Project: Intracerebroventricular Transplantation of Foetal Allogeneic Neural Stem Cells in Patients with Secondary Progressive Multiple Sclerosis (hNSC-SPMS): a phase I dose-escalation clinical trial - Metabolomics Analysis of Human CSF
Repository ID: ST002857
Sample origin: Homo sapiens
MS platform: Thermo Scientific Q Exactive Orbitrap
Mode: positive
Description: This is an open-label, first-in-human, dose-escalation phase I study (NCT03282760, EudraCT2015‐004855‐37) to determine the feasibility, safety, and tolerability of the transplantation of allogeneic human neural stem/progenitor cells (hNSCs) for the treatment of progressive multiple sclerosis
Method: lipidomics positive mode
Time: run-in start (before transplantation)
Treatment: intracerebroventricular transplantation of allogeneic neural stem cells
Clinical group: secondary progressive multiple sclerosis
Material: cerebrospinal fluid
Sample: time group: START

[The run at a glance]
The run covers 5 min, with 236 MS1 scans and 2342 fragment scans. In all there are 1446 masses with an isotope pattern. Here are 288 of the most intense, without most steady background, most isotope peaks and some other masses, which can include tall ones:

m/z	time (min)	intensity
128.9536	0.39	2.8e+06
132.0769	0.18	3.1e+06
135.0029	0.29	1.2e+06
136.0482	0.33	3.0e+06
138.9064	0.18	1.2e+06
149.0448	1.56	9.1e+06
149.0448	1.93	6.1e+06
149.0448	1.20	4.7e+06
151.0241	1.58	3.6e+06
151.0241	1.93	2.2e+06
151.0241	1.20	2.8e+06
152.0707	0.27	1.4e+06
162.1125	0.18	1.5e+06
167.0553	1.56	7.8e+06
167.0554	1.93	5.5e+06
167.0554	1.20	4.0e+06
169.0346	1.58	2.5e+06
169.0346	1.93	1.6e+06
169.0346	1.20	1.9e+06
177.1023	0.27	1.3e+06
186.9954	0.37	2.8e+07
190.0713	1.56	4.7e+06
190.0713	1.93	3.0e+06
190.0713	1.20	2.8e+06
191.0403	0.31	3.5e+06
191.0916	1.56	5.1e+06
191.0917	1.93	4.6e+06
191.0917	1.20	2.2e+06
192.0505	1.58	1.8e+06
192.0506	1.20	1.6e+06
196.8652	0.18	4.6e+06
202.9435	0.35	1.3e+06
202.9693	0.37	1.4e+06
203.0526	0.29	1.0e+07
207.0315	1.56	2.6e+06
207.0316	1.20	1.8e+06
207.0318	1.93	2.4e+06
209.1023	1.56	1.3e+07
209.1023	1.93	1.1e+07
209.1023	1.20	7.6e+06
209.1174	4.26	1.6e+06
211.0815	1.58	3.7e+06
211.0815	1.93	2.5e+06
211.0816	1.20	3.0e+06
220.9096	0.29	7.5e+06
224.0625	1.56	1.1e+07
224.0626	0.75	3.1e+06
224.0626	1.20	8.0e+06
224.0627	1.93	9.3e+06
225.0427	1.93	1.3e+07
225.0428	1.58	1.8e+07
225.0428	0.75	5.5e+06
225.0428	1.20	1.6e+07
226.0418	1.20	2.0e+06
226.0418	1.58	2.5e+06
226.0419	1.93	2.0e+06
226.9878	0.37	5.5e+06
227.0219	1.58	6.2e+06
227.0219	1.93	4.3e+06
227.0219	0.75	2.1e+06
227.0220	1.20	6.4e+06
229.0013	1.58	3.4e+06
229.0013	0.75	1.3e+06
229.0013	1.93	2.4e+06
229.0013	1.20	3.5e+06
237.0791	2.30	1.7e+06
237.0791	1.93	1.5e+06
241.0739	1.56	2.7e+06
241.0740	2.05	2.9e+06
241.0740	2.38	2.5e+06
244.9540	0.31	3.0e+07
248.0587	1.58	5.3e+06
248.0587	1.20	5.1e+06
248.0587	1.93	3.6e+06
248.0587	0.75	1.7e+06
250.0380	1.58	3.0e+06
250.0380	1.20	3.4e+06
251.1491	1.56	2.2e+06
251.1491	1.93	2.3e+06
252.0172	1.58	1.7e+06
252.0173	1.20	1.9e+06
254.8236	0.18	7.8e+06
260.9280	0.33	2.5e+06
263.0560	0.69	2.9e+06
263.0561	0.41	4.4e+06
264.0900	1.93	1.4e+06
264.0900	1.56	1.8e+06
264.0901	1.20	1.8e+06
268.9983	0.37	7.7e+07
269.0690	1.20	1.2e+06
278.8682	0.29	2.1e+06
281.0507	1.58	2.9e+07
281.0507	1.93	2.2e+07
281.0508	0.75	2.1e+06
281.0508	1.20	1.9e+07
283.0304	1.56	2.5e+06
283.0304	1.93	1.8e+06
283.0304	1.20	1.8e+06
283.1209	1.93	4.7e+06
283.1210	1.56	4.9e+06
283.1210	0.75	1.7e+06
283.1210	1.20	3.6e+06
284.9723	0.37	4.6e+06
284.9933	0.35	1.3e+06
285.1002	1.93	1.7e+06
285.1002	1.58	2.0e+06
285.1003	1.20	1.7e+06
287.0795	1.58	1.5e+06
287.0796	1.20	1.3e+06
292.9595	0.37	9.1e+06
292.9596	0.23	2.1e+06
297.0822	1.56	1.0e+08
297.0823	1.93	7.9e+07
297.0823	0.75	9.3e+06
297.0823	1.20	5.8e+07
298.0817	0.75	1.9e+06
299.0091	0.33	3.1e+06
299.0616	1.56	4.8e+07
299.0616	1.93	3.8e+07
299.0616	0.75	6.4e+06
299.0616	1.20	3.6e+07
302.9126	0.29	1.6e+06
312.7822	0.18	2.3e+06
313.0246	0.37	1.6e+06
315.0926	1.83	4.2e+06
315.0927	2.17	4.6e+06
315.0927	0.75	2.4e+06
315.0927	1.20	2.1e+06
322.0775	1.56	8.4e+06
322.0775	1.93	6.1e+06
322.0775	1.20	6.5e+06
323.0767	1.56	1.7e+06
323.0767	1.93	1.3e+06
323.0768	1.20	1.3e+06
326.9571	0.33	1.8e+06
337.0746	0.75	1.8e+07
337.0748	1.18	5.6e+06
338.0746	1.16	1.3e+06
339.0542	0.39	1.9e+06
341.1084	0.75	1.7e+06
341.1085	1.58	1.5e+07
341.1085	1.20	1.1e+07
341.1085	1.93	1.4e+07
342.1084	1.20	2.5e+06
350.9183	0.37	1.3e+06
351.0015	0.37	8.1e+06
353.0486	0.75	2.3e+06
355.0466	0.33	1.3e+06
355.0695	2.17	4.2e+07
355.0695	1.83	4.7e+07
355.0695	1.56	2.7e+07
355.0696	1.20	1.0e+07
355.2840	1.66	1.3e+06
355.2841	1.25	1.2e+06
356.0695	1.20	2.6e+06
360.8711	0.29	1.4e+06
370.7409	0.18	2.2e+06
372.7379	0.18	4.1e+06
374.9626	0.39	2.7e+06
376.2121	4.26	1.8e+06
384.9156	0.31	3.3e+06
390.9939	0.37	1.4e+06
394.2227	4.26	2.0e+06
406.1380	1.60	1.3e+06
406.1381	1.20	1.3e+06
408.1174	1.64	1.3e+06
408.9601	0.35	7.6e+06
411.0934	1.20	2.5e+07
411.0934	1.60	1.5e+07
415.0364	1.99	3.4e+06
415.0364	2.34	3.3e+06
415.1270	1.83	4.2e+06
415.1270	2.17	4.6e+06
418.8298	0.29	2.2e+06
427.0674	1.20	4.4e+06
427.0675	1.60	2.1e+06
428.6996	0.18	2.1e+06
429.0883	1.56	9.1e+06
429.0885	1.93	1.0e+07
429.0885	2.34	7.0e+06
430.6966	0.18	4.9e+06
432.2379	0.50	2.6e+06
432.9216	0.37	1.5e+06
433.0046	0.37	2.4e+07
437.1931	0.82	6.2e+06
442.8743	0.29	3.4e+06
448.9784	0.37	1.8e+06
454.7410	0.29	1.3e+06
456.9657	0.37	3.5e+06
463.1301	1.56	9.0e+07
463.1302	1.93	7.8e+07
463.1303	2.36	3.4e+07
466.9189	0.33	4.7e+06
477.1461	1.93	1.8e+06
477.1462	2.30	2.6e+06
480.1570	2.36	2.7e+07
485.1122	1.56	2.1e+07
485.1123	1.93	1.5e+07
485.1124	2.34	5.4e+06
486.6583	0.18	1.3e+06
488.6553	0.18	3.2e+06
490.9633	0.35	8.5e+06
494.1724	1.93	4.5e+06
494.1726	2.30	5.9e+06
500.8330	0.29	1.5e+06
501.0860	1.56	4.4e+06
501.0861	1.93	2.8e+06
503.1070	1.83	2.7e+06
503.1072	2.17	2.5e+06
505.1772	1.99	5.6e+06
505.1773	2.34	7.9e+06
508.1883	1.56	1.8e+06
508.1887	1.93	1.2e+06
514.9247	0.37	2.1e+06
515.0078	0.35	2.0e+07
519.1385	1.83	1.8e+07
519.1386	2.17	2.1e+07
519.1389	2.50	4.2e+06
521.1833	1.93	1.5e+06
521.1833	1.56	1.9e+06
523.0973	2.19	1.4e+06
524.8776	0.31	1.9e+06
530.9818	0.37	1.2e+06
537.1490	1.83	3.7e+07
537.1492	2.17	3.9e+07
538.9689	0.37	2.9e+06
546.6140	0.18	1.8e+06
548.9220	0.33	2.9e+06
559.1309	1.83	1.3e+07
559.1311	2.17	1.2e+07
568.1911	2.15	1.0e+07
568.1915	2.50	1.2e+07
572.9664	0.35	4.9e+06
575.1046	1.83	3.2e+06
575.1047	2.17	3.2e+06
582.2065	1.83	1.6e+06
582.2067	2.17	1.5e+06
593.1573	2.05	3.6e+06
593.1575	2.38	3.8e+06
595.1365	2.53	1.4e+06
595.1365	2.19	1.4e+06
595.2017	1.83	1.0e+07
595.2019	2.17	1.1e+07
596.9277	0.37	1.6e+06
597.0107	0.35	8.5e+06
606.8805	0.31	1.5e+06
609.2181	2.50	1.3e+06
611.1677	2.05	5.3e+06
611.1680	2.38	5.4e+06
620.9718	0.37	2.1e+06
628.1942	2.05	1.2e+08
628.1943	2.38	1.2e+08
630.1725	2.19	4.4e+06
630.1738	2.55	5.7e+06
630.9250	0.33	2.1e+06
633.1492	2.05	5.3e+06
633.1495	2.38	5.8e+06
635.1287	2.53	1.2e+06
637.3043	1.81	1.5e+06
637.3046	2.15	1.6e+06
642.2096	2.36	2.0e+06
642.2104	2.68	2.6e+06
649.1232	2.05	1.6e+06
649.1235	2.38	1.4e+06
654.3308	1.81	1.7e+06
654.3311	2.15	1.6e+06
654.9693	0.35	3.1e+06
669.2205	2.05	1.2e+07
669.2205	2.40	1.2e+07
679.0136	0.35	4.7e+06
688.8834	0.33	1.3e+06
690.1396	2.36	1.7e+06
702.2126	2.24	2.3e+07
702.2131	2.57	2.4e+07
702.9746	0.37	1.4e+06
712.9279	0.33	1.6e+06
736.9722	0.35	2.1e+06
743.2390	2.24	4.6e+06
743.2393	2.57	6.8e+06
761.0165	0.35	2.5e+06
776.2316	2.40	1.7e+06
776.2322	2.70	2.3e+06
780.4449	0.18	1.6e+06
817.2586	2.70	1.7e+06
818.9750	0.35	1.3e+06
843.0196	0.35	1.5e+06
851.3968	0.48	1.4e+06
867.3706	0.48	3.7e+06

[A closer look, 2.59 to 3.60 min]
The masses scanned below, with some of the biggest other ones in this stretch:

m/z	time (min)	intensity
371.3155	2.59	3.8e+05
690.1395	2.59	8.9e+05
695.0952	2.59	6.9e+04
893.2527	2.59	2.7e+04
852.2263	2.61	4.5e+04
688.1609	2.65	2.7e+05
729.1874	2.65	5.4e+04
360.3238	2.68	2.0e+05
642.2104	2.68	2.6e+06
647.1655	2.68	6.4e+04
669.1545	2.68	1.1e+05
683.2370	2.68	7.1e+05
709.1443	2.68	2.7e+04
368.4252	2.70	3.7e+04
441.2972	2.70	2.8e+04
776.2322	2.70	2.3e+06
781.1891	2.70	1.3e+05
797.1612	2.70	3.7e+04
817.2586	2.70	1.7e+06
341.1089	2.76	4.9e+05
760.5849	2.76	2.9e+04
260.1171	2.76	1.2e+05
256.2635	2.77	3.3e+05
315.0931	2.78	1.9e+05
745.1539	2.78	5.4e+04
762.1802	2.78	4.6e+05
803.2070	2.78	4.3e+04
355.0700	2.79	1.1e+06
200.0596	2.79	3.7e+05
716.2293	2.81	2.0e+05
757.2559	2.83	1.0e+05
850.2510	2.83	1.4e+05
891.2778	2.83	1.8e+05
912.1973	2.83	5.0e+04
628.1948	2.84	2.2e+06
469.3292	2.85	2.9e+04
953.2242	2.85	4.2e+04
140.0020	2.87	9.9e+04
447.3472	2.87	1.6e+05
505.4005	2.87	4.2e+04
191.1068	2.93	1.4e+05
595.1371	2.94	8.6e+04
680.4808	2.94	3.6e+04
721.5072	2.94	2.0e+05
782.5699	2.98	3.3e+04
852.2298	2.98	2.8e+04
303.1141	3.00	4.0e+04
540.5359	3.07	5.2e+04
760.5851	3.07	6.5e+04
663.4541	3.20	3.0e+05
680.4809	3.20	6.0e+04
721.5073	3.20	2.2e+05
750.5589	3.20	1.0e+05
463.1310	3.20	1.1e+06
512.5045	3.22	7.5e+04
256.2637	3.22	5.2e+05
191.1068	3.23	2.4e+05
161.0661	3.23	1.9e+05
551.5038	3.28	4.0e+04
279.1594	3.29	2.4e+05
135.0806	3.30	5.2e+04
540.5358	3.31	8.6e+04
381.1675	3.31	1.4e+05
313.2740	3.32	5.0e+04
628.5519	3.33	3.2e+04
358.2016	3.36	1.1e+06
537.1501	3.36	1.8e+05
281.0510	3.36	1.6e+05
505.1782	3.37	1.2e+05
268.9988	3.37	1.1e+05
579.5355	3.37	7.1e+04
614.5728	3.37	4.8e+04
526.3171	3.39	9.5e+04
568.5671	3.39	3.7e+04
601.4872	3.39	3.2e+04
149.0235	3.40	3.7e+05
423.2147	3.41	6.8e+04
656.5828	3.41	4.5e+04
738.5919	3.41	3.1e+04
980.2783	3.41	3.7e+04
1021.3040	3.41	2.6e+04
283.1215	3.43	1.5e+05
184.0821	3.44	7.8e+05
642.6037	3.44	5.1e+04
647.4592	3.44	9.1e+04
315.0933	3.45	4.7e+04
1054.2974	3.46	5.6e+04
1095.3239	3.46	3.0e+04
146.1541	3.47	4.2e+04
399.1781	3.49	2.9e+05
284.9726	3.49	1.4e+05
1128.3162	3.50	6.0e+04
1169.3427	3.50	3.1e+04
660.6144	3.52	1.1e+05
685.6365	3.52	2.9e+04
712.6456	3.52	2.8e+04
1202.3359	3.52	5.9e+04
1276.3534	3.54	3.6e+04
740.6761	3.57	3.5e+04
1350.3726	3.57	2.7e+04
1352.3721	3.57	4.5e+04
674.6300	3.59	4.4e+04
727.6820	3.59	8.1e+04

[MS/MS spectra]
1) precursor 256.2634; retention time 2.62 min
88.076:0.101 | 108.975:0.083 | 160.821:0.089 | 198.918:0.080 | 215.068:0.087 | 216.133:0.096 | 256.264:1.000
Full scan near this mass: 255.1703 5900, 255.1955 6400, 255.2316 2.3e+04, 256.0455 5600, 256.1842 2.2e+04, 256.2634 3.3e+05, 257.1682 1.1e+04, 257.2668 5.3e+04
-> Tentative composition C16H34NO+.

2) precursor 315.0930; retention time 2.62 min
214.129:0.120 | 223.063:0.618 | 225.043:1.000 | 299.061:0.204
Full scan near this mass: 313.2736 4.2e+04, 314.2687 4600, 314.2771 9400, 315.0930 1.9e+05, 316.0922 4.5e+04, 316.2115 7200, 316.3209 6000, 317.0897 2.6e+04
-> Reads as siloxane background ion. Estimated probability 0.95.

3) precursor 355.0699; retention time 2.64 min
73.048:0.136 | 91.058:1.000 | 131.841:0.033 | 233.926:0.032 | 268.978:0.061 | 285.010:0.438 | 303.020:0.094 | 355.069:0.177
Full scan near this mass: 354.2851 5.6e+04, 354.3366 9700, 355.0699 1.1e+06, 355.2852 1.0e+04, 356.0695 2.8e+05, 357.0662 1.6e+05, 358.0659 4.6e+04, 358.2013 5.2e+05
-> Reads as siloxane background ion. Estimated probability 0.95.

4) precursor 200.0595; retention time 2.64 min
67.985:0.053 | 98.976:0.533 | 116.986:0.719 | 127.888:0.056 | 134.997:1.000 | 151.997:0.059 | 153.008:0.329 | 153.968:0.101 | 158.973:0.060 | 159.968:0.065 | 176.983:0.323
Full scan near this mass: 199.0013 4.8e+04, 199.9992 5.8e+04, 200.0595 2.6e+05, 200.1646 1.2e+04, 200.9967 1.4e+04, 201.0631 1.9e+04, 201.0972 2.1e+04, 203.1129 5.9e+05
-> Reads as calcium adduct ion (CaC8H13N2Na+). Estimated probability 0.68.

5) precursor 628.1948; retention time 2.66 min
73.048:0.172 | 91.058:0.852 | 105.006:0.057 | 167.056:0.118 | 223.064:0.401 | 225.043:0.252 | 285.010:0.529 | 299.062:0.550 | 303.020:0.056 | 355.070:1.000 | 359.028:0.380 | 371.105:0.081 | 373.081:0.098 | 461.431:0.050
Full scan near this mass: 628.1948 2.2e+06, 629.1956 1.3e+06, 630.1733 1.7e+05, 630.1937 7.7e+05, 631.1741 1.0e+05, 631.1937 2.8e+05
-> Reads as siloxane background ion. Estimated probability 0.95.

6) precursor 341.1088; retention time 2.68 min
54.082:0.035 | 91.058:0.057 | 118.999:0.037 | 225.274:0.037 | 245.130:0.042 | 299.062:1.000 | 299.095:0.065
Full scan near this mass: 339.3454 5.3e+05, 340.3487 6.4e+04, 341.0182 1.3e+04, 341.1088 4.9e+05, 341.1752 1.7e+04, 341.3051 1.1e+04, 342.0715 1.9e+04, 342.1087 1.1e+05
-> Reads as siloxane background ion. Estimated probability 0.95.

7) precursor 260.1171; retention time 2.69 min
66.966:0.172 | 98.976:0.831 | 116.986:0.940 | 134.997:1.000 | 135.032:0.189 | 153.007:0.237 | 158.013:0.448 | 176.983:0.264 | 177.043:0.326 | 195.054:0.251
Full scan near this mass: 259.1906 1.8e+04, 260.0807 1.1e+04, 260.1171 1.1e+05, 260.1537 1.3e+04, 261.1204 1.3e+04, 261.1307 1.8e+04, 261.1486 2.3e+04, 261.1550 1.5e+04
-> Reads as calcium adduct ion (CaC10H22NO4+). Estimated probability 0.93.

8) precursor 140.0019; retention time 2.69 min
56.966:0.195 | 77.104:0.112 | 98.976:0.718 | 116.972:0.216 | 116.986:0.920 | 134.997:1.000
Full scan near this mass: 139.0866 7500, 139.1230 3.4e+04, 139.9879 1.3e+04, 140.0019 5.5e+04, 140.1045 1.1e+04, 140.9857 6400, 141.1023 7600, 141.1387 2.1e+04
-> Reads as inorganic or metal-containing ion. Estimated probability 0.80.

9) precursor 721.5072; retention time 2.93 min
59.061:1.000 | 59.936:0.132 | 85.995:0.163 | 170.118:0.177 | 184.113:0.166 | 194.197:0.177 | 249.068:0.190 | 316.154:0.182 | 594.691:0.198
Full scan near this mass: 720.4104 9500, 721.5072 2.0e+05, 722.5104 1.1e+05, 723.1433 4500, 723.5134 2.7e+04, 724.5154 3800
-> Unknown.

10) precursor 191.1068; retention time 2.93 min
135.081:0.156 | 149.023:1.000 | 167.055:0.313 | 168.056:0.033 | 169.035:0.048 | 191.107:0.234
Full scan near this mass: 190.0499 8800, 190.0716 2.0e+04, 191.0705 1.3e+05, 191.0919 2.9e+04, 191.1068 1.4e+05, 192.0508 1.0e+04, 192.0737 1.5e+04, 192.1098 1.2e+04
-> The ion is C12H15O2+. This ion alone may not settle the call. Much of the strong signal is not assigned to this ion. The spectrum may be mixed.

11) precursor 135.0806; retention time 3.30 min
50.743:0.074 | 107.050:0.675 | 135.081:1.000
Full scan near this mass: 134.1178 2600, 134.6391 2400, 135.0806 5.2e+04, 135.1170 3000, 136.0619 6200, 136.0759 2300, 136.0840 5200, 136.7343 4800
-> The ion is C9H11O+. This scan alone may not settle the call. Estimated probability 0.98.
Ranked candidates for C9H10O [M+H]+:
- Chavicol, C=CCc1ccc(O)cc1 (0.12)
- nona-1,3,5,6,8-pentaen-4-ol, C=CC=C=CC(O)=CC=C (0.06)
- 2-allylphenol, C=CCc1ccccc1O (0.05)
- not listed (0.77)

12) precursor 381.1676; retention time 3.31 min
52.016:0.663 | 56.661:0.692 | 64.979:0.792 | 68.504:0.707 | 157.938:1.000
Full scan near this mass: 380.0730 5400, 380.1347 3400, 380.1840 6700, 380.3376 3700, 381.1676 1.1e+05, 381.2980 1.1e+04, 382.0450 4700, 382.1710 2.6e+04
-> The ion is C21H26NaO5+. This ion alone may not settle the call. Much of the strong signal is not assigned to this ion.

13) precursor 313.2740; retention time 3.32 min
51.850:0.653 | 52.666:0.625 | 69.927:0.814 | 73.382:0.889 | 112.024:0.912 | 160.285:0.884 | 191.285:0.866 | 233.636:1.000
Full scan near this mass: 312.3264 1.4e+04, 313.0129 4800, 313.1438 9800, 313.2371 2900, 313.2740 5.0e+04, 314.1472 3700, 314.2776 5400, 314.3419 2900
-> Tentative composition C19H37O3+. This scan alone may not settle the call. Much of the strong signal is not assigned to this ion.

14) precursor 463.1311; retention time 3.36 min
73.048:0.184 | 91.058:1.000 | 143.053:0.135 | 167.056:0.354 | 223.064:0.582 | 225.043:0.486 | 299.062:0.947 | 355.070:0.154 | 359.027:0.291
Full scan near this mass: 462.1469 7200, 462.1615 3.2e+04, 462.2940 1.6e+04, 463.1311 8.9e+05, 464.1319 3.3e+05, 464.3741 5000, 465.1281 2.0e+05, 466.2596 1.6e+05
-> Reads as siloxane background ion. Estimated probability 0.90.

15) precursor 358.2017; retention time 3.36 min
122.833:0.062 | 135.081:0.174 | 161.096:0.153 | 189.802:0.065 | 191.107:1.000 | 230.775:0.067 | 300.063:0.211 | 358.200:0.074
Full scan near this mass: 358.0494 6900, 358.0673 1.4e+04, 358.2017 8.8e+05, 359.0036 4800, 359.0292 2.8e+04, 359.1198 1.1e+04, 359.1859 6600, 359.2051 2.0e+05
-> Fragments: 191.107 C12H15O2+, 161.096 C11H13O+, 135.081 C9H11O+. Likely Bisphenol A diglycidyl ether, CC(C)(c1ccc(OCC2CO2)cc1)c1ccc(OCC2CO2)cc1 (C21H24O4, [M+NH4]+). Estimated probability 0.87.
Ranked candidates for C21H24O4 [M+NH4]+:
- Bisphenol A diglycidyl ether, CC(C)(c1ccc(OCC2CO2)cc1)c1ccc(OCC2CO2)cc1 (0.87)
- not listed (0.13)

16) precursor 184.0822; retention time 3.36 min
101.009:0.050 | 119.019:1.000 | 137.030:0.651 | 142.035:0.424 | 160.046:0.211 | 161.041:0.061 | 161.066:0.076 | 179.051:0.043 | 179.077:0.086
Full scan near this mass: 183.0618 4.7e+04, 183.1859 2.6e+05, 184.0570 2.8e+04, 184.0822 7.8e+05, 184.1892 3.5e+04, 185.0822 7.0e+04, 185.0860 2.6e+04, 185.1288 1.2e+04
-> Reads as magnesium adduct ion (MgC7H14NO3+). Estimated probability 0.67.

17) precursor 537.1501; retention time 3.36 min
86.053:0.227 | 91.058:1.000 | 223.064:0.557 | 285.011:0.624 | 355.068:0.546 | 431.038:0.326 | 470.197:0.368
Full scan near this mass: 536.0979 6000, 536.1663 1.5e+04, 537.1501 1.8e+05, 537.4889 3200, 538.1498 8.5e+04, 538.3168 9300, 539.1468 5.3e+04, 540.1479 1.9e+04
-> Reads as siloxane background ion. Estimated probability 0.95.

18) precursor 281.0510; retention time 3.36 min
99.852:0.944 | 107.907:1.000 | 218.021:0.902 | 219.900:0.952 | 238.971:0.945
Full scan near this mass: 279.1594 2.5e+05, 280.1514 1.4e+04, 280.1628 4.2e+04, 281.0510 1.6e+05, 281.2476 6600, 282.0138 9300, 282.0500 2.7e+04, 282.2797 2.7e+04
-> Reads as inorganic or metal-containing ion. Estimated probability 0.65.

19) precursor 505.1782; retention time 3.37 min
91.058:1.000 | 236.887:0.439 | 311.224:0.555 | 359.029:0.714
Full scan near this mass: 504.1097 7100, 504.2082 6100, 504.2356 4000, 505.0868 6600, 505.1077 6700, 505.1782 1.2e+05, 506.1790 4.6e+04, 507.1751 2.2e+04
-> Reads as siloxane background ion. This scan alone may not settle the call. Estimated probability 0.93.

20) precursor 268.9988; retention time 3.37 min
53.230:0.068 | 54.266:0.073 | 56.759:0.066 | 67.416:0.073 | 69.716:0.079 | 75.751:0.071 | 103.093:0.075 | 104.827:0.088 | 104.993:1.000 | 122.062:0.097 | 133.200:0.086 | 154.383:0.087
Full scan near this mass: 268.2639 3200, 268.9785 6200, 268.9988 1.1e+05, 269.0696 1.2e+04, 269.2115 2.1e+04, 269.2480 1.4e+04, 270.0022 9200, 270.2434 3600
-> Reads as salt cluster ion (C6H9O6Na4+). This scan alone may not settle the call. Estimated probability 0.95.

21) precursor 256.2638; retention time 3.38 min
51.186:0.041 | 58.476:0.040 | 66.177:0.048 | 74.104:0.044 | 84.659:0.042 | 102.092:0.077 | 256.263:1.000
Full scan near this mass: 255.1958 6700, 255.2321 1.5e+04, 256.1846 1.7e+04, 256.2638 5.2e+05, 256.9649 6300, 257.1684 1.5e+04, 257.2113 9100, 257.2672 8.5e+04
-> The ion is C16H34NO+. This scan alone may not settle the call.

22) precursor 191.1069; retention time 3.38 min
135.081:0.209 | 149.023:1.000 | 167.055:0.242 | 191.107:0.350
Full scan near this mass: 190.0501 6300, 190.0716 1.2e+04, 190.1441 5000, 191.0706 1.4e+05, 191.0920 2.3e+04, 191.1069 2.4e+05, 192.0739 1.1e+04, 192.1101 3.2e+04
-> The ion is C12H15O2+. This ion alone may not settle the call. Much of the strong signal is not assigned to this ion.

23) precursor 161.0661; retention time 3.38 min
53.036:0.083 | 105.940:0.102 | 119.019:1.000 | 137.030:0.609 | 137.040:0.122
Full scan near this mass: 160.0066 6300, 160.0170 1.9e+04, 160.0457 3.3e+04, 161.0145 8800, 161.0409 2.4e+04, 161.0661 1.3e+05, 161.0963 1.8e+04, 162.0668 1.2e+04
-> Reads as magnesium adduct ion (MgC5H13O4+). This scan alone may not settle the call. Estimated probability 0.79.

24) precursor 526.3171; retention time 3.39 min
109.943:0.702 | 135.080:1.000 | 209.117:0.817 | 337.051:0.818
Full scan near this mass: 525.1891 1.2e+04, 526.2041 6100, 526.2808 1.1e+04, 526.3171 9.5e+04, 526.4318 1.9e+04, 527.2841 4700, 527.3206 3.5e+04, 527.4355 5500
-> Likely formula C31H40O6 ([M+NH4]+, ion C31H44NO6+). Estimated probability 0.87. Class: Benzene and substituted derivatives. This scan alone may not settle the call.
Ranked candidates for C31H40O6 [M+NH4]+:
- CC(C)OCC(O)COc1ccc(C(C)(C)c2ccc(OCC(O)COCc3ccccc3)cc2)cc1 (in silico) (0.17)
- not listed (0.83)

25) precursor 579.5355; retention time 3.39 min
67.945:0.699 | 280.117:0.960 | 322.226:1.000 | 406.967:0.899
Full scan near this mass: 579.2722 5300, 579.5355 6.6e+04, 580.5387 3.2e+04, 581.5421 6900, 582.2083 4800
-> Tentative composition C37H71O4+. This scan alone may not settle the call. Much of the strong signal is not assigned to this ion.

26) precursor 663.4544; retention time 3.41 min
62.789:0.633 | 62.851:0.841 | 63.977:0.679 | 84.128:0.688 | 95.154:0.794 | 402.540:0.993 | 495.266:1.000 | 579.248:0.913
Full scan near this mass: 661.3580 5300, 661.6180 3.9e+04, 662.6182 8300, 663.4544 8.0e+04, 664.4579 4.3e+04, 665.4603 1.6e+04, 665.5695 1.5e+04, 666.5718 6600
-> Tentative composition C42H64O4P+. Much of the strong signal is not assigned to this ion.

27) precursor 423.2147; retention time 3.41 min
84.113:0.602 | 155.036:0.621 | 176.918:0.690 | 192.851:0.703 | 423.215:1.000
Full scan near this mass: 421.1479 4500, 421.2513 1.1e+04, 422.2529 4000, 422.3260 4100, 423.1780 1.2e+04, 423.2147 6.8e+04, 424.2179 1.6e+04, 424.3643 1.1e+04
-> The ion is C24H32NaO5+. This ion alone may not settle the call. Much of the strong signal is not assigned to this ion.

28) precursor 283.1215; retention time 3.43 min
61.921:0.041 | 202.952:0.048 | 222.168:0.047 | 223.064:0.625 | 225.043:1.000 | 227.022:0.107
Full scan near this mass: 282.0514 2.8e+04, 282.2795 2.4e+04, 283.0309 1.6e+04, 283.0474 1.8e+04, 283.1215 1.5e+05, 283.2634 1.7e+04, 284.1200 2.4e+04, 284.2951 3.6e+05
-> Reads as siloxane background ion. Estimated probability 0.95.

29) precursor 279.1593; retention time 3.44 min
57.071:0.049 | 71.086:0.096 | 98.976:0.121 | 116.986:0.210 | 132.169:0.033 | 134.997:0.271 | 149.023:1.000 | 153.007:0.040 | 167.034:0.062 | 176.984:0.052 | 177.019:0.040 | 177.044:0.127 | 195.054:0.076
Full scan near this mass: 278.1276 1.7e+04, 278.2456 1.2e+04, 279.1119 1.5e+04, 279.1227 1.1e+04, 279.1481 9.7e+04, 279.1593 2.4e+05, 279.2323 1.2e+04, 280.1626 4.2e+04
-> Peaks explained: 167.034 C8H7O4+, 149.023 C8H5O3+, 71.086 C5H11+, 57.071 C4H9+. [M+H]+ of C16H22O4; best candidate, uncertain: MEHP, CCCCC(CC)COC(=O)c1ccccc1C(=O)O. Estimated probability 0.55. Class: Benzene and substituted derivatives.
Ranked candidates for C16H22O4 [M+H]+:
- MEHP, CCCCC(CC)COC(=O)c1ccccc1C(=O)O (0.55)
- Dibutyl phthalate, CCCCOC(=O)c1ccccc1C(=O)OCCCC (0.08)
- Octyl hydrogen phthalate, CCCCCCCCOC(=O)c1ccccc1C(=O)O (0.06)
- Diisobutyl phthalate, CC(C)COC(=O)c1ccccc1C(=O)OCC(C)C (0.04)
- not listed (0.27)

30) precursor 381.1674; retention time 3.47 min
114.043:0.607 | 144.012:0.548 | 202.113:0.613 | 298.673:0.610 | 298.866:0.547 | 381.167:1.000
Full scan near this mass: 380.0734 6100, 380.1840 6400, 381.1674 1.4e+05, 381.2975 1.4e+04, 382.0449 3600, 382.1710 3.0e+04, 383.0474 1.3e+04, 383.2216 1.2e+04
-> The ion is C21H26NaO5+. This ion alone may not settle the call. Much of the strong signal is not assigned to this ion.

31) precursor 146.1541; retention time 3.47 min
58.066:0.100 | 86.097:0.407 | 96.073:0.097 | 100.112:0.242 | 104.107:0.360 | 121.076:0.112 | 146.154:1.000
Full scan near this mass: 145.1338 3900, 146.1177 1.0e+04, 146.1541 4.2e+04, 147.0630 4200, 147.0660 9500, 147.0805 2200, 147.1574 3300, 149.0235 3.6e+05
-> Likely formula C8H19NO ([M+H]+, ion C8H20NO+). Estimated probability 0.88.
Ranked candidates for C8H19NO [M+H]+:
- N-ethyl-N-propylpropan-1-amine oxide, CCC[N+]([O-])(CC)CCC (0.31)
- CCCC[N+](C)([O-])CCC (in silico) (0.06)
- not listed (0.63)

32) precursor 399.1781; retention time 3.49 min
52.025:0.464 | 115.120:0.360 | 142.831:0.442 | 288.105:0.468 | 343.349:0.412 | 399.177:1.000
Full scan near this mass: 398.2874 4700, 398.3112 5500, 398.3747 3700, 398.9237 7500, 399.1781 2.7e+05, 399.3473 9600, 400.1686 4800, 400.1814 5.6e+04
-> The ion is C21H28NaO6+. This ion alone may not settle the call. Much of the strong signal is not assigned to this ion.

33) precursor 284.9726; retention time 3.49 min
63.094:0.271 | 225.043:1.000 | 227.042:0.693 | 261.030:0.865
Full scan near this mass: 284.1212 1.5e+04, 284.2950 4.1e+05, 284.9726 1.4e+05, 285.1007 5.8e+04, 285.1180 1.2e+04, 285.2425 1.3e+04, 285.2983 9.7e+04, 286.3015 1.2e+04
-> Reads as siloxane background ion. This scan alone may not settle the call. Estimated probability 0.93. The spectrum may be mixed.

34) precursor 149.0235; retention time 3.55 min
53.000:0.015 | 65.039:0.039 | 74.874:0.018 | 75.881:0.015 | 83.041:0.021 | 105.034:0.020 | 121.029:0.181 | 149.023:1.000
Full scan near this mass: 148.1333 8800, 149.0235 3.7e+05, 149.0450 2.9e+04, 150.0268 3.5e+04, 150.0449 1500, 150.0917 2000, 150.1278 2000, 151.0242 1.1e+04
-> Assigned ions: 121.029 C7H5O2+, 65.039 C5H5+. The ion is C8H5O3+. Estimated probability 1.00.

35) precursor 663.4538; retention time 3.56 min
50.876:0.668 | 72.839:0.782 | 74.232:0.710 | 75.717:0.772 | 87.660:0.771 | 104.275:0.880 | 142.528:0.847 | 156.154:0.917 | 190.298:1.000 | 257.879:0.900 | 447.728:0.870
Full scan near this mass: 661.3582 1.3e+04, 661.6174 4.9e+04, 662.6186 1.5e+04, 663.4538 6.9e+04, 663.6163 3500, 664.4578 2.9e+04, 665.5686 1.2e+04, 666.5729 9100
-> Tentative composition C42H64O4P+. This scan alone may not settle the call. Much of the strong signal is not assigned to this ion.

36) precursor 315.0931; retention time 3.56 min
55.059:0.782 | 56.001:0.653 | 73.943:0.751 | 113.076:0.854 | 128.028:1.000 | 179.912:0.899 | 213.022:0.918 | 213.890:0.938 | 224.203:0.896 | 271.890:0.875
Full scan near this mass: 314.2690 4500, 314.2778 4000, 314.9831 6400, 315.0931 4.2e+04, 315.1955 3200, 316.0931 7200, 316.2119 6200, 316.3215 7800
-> Reads as siloxane background ion. This scan alone may not settle the call. Estimated probability 0.93.

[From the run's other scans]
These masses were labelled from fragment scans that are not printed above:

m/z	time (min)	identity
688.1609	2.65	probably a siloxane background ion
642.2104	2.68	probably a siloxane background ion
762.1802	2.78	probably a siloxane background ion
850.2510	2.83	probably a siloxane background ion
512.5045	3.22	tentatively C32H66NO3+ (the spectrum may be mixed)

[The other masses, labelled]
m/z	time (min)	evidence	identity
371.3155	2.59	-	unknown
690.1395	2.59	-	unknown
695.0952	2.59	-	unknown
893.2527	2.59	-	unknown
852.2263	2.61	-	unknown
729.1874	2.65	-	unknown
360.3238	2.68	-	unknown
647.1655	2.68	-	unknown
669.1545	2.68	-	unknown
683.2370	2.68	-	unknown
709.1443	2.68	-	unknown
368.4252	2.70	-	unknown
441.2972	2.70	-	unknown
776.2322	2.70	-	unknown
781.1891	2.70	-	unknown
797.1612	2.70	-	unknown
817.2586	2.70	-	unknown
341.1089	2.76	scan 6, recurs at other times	probably a siloxane background ion (perhaps background, or a peak's tail)
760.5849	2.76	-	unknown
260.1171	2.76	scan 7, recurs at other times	probably a calcium adduct ion (perhaps background, or a peak's tail)
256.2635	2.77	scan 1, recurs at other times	tentatively C16H34NO+ (perhaps background, or a peak's tail)
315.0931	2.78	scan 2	probably a siloxane background ion
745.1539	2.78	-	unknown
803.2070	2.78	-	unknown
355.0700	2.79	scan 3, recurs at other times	probably a siloxane background ion (perhaps background, or a peak's tail)
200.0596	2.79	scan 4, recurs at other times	probably a calcium adduct ion (perhaps background, or a peak's tail)
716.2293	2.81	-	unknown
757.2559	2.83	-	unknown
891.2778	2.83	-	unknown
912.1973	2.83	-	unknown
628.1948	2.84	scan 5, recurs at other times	probably a siloxane background ion (perhaps background, or a peak's tail)
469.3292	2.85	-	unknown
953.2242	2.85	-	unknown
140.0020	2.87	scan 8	probably an inorganic or metal-containing ion
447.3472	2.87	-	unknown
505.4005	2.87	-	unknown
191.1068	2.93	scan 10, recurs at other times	probably C12H15O2+ (the spectrum may be mixed) (perhaps background, or a peak's tail)
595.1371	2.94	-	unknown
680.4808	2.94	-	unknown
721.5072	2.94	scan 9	unknown
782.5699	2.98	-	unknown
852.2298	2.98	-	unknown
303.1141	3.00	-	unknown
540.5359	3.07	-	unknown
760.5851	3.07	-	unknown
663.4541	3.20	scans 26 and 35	tentatively C42H64O4P+ (the spectrum may be mixed)
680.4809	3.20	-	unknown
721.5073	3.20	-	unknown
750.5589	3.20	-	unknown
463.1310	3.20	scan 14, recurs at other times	probably a siloxane background ion (perhaps background, or a peak's tail)
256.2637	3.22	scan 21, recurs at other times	probably C16H34NO+ (perhaps background, or a peak's tail)
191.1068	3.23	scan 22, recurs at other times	probably C12H15O2+ (the spectrum may be mixed) (perhaps background, or a peak's tail)
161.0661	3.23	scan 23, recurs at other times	probably a magnesium adduct ion (perhaps background, or a peak's tail)
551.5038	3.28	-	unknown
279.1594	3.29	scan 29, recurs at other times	tentatively MEHP, C16H22O4 [M+H]+, usually a lab contaminant (perhaps background, or a peak's tail)
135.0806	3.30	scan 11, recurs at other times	probably C9H11O+ (perhaps background, or a peak's tail)
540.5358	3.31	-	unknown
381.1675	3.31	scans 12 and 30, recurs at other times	probably C21H26NaO5+ (the spectrum may be mixed) (perhaps background, or a peak's tail)
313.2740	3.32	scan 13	tentatively C19H37O3+ (the spectrum may be mixed)
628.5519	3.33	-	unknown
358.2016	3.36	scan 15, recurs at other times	likely Bisphenol A diglycidyl ether, C21H24O4 [M+NH4]+, usually a lab contaminant (perhaps background, or a peak's tail)
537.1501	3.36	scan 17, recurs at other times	probably a siloxane background ion (perhaps background, or a peak's tail)
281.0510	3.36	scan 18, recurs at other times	probably an inorganic or metal-containing ion (perhaps background, or a peak's tail)
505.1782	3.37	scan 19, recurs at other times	probably a siloxane background ion (perhaps background, or a peak's tail)
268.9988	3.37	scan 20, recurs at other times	probably a salt cluster ion (perhaps background, or a peak's tail)
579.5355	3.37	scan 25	tentatively C37H71O4+ (the spectrum may be mixed)
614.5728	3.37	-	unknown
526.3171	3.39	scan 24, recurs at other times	probably C31H40O6 [M+NH4]+ (perhaps background, or a peak's tail)
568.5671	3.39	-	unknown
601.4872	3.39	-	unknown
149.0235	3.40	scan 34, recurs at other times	C8H5O3+ (perhaps background, or a peak's tail)
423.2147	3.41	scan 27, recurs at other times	probably C24H32NaO5+ (the spectrum may be mixed) (perhaps background, or a peak's tail)
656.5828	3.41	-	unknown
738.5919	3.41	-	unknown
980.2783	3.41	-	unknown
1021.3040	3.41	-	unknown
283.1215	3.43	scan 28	probably a siloxane background ion
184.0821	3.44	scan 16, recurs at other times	probably a magnesium adduct ion (perhaps background, or a peak's tail)
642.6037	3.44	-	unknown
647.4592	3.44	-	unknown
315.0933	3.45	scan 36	probably a siloxane background ion
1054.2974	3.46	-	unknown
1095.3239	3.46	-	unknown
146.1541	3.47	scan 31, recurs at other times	probably C8H19NO [M+H]+ (perhaps background, or a peak's tail)
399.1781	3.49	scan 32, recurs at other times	probably C21H28NaO6+ (the spectrum may be mixed) (perhaps background, or a peak's tail)
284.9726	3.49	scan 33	probably a siloxane background ion
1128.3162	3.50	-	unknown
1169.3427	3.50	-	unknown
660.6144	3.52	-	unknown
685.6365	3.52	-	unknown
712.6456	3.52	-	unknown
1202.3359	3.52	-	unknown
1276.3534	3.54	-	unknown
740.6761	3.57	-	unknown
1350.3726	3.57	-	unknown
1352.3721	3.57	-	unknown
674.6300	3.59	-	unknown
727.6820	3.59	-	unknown